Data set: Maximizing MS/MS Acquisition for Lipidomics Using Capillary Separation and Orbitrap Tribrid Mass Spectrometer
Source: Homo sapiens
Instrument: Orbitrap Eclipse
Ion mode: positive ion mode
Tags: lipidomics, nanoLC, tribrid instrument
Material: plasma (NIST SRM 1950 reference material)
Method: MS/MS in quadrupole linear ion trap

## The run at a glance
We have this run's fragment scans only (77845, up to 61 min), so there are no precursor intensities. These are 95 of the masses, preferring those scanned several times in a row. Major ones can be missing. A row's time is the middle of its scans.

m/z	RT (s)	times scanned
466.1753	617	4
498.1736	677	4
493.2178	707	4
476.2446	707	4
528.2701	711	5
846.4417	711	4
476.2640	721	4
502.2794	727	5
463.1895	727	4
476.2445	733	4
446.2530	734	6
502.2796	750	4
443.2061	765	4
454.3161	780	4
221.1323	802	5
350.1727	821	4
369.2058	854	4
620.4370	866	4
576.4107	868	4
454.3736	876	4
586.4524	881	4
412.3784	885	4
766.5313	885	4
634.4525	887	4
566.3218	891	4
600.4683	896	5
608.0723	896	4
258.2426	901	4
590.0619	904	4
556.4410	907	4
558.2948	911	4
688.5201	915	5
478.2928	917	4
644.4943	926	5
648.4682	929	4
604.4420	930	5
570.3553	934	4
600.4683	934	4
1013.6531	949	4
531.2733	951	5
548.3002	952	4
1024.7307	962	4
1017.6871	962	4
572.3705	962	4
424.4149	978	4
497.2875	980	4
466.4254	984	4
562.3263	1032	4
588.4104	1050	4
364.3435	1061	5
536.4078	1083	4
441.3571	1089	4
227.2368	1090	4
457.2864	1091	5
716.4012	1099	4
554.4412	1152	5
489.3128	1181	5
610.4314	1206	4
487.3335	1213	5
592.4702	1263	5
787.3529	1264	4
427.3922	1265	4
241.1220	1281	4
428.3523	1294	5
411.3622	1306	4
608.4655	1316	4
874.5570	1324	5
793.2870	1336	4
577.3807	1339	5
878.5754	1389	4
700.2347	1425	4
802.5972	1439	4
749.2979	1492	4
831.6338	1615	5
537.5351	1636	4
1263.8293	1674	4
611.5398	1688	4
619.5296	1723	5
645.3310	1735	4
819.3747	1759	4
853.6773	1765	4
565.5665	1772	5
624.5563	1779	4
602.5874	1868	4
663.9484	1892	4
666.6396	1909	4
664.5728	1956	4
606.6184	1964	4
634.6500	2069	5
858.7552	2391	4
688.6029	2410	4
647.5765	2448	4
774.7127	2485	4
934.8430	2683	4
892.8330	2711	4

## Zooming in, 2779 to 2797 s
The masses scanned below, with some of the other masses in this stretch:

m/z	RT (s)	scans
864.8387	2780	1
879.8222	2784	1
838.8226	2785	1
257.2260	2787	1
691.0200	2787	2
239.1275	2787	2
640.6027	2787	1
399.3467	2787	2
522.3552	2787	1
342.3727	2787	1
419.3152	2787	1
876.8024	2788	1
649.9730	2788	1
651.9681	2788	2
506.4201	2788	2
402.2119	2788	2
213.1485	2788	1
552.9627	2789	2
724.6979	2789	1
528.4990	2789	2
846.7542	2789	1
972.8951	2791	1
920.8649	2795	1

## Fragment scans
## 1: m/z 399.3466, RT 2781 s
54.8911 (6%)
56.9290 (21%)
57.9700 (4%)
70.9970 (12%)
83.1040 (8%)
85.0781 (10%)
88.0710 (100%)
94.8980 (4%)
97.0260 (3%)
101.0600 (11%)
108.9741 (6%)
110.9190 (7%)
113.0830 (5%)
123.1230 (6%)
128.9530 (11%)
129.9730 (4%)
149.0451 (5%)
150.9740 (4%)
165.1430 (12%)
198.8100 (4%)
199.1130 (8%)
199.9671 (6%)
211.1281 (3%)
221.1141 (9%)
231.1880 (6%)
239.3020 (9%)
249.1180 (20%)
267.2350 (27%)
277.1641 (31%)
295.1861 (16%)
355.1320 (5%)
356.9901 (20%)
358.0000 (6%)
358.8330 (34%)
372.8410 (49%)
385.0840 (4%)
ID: Best ion formula, uncertain: C24H47O4+. Much of the strong signal is not assigned to this ion.

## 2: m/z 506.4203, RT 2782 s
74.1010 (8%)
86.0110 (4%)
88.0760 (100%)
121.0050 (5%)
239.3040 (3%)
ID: Best ion formula, uncertain: C31H56NO4+.
Peaks: 88.0760 C4H10NO+

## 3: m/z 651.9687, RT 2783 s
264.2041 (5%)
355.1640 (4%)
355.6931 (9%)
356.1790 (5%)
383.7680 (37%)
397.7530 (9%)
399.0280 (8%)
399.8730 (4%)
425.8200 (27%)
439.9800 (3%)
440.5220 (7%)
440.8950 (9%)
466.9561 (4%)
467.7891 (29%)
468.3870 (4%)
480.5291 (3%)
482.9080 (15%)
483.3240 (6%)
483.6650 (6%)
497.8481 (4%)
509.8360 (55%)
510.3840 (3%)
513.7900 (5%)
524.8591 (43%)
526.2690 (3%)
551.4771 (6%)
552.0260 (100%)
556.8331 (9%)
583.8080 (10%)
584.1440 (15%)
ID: Likely inorganic or metal-containing ion.

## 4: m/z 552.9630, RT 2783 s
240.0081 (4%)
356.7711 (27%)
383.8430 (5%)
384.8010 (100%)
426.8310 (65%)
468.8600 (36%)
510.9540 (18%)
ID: Likely inorganic or metal-containing ion.

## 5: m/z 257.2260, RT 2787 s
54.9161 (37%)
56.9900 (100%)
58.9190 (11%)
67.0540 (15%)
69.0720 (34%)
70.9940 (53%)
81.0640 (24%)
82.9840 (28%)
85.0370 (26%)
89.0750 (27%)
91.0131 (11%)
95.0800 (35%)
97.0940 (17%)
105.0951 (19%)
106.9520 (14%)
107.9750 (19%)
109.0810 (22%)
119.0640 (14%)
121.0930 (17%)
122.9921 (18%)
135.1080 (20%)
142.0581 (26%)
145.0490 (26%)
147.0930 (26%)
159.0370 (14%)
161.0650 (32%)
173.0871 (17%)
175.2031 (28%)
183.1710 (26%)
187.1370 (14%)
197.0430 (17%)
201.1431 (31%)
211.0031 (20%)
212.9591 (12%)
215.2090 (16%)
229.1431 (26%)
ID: No annotation.

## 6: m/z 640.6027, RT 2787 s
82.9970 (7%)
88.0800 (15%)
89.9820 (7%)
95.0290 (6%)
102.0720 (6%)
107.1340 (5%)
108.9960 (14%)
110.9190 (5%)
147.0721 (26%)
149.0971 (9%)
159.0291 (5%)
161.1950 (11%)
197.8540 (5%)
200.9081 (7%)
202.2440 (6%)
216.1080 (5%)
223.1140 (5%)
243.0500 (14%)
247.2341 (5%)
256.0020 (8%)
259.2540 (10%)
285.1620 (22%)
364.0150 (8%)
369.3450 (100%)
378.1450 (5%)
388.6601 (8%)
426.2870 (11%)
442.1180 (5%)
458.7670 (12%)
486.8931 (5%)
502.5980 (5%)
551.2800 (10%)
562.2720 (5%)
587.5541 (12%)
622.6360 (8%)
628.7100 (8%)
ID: Best ion formula, uncertain: C43H78NO2+. Much of the strong signal is not assigned to this ion.

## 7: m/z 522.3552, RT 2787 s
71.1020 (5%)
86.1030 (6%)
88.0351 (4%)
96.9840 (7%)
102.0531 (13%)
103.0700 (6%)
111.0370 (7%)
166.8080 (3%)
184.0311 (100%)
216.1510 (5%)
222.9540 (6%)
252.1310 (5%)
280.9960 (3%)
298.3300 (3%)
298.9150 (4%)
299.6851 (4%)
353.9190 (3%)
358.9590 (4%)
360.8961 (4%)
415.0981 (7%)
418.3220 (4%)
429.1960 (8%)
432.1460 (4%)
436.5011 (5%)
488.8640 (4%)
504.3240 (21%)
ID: Best ion formula, uncertain: C26H53NO7P+.

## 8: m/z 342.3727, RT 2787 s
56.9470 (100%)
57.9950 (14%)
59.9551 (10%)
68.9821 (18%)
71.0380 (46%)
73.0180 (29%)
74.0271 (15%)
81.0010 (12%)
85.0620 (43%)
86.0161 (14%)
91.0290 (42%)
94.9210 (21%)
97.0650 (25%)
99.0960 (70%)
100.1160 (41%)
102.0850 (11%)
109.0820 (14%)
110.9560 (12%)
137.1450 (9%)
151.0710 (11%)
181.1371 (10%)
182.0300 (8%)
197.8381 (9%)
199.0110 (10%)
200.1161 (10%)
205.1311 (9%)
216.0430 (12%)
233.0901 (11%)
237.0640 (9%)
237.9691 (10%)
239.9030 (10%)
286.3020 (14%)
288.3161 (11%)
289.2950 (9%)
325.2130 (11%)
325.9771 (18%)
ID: Unknown.

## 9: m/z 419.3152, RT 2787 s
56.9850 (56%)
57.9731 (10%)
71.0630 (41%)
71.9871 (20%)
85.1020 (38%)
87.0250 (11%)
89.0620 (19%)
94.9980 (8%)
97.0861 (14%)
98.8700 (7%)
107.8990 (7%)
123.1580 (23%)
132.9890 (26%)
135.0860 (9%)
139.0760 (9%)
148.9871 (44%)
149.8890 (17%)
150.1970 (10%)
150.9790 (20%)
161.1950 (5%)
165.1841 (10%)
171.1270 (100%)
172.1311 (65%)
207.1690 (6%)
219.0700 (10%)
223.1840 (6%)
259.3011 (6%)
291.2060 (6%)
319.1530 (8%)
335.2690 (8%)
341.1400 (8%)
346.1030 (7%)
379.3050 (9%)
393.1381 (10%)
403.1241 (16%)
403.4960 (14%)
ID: Best ion formula, uncertain: C26H43O4+. Much of the strong signal is not assigned to this ion.

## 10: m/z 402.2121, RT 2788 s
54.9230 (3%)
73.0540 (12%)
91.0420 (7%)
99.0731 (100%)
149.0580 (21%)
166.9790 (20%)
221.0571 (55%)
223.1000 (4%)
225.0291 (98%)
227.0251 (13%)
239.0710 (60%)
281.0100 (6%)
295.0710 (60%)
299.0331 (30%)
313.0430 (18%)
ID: Likely siloxane background ion. A better scan would help confirm this.

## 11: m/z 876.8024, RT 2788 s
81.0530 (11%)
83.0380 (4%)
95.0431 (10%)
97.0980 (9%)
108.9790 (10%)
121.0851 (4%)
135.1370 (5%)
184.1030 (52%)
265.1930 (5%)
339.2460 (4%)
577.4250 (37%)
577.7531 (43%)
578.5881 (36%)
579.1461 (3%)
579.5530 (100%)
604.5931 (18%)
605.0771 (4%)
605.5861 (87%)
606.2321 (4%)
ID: Best ion formula, uncertain: C55H106NO6+.

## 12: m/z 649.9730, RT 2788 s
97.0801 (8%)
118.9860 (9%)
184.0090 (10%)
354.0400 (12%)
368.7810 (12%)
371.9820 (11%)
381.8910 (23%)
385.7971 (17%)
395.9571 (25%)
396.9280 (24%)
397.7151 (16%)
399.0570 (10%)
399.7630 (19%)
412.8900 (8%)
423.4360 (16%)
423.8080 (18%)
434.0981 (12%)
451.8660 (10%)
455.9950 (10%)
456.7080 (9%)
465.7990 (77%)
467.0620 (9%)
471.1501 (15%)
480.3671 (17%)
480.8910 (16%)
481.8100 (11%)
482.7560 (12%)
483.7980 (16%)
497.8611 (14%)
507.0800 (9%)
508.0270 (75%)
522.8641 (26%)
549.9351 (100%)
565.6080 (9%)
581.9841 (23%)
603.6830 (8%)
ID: Likely inorganic or metal-containing ion.

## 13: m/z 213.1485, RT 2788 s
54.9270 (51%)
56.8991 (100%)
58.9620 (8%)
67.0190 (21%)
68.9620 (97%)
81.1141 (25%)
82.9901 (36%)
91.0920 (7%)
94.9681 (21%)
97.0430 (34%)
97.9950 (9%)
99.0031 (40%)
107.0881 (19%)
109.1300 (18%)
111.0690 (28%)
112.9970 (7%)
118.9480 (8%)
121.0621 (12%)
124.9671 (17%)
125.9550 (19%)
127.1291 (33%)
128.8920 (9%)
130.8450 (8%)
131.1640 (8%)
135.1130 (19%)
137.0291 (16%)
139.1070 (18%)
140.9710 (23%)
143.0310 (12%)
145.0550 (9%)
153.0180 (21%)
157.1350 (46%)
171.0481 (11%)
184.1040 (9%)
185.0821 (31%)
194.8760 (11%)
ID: Best ion formula, uncertain: C12H21O3+. Much of the strong signal is not assigned to this ion.

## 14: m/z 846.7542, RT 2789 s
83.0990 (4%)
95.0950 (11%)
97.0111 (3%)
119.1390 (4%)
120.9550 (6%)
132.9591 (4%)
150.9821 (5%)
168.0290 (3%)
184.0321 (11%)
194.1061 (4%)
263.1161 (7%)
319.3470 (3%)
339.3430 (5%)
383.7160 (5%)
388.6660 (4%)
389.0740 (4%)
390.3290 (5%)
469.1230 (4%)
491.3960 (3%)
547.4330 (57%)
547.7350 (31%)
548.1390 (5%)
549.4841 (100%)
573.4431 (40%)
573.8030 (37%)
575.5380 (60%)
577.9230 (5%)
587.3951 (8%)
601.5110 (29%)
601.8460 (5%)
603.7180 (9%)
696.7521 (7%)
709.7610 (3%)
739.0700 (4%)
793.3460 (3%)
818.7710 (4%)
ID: C53H100NO6+; most likely C53H96O6 as [M+NH4]+. No structure assigned. Likely class: Glycerolipids.
Peaks: 547.4330 C34H59O5+; 549.4841 C35H65O4+; 575.5380 C38H71O3+

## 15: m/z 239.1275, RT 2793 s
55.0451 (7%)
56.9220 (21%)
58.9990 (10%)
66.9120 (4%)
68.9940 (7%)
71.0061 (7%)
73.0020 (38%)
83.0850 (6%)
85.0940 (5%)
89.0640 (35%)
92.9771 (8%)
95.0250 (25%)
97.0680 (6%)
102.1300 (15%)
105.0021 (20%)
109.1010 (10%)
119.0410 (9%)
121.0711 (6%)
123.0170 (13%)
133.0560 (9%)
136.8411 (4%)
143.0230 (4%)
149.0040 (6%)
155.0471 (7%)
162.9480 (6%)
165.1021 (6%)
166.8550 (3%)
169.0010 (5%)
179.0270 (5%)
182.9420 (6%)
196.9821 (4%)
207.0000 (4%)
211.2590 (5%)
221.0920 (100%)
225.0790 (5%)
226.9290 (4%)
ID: Not annotated.

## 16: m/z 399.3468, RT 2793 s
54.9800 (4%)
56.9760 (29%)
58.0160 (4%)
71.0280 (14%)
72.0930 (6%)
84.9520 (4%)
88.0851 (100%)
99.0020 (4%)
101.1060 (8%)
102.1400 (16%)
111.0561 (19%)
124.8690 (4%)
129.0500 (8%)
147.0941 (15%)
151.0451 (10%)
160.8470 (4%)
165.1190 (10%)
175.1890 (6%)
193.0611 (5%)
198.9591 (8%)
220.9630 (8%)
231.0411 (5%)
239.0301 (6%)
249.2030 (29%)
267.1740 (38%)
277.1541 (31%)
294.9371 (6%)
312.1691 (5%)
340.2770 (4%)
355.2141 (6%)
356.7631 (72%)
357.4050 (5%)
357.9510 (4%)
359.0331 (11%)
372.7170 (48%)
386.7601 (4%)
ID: Best ion formula, uncertain: C24H47O4+. Much of the strong signal is not assigned to this ion.

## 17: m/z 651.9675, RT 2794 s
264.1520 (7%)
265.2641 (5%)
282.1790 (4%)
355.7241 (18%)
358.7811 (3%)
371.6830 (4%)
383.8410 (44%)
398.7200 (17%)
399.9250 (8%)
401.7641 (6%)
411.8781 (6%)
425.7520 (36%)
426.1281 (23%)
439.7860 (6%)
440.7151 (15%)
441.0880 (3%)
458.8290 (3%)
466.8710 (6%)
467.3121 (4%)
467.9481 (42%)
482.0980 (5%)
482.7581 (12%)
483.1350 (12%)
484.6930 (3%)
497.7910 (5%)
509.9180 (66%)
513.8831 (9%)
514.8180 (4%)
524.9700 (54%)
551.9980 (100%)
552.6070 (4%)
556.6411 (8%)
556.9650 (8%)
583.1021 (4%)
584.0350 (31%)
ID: Likely inorganic or metal-containing ion.

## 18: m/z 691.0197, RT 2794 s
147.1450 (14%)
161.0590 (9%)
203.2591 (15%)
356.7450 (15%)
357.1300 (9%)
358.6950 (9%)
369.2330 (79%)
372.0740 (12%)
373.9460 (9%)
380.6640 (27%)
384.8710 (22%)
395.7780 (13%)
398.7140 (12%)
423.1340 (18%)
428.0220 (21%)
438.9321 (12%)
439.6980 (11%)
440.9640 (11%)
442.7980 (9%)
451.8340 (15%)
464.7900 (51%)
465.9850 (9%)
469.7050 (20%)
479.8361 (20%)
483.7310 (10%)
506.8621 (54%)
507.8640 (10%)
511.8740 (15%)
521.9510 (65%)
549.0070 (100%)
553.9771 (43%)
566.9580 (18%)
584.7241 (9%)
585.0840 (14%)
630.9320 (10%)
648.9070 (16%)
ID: Likely inorganic or metal-containing ion.

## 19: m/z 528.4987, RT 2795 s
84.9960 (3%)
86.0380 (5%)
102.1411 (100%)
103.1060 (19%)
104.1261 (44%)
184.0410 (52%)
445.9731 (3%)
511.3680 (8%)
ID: Best ion formula, uncertain: C32H66NO4+. Much of the strong signal is not assigned to this ion.

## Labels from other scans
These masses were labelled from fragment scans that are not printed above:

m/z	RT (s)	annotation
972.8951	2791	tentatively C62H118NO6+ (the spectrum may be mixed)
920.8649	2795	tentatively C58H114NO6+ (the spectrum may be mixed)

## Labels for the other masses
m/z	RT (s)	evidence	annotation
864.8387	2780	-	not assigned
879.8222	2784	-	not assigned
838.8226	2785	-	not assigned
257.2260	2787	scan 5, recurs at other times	not assigned (perhaps background, or a peak's tail)
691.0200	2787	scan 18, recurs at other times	probably an inorganic or metal-containing ion (perhaps background, or a peak's tail)
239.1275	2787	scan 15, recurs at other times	not assigned (perhaps background, or a peak's tail)
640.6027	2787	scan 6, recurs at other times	tentatively C43H78NO2+ (the spectrum may be mixed) (perhaps background, or a peak's tail)
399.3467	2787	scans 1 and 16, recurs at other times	tentatively C24H47O4+ (the spectrum may be mixed) (perhaps background, or a peak's tail)
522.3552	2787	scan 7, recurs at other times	tentatively C26H53NO7P+ (perhaps background, or a peak's tail)
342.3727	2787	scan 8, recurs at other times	not assigned (perhaps background, or a peak's tail)
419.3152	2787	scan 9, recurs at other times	tentatively C26H43O4+ (the spectrum may be mixed) (perhaps background, or a peak's tail)
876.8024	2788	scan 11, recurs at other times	tentatively C55H106NO6+ (perhaps background, or a peak's tail)
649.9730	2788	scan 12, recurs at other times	probably an inorganic or metal-containing ion (perhaps background, or a peak's tail)
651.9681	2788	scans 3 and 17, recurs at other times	probably an inorganic or metal-containing ion (perhaps background, or a peak's tail)
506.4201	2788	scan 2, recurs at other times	tentatively C31H56NO4+ (perhaps background, or a peak's tail)
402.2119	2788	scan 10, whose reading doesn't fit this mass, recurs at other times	not assigned (perhaps background, or a peak's tail)
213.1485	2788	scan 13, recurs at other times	tentatively C12H21O3+ (the spectrum may be mixed) (perhaps background, or a peak's tail)
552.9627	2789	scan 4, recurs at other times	probably an inorganic or metal-containing ion (perhaps background, or a peak's tail)
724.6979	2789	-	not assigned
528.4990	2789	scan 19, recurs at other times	tentatively C32H66NO4+ (the spectrum may be mixed) (perhaps background, or a peak's tail)
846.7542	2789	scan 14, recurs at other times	probably C53H96O6 [M+NH4]+ (perhaps background, or a peak's tail)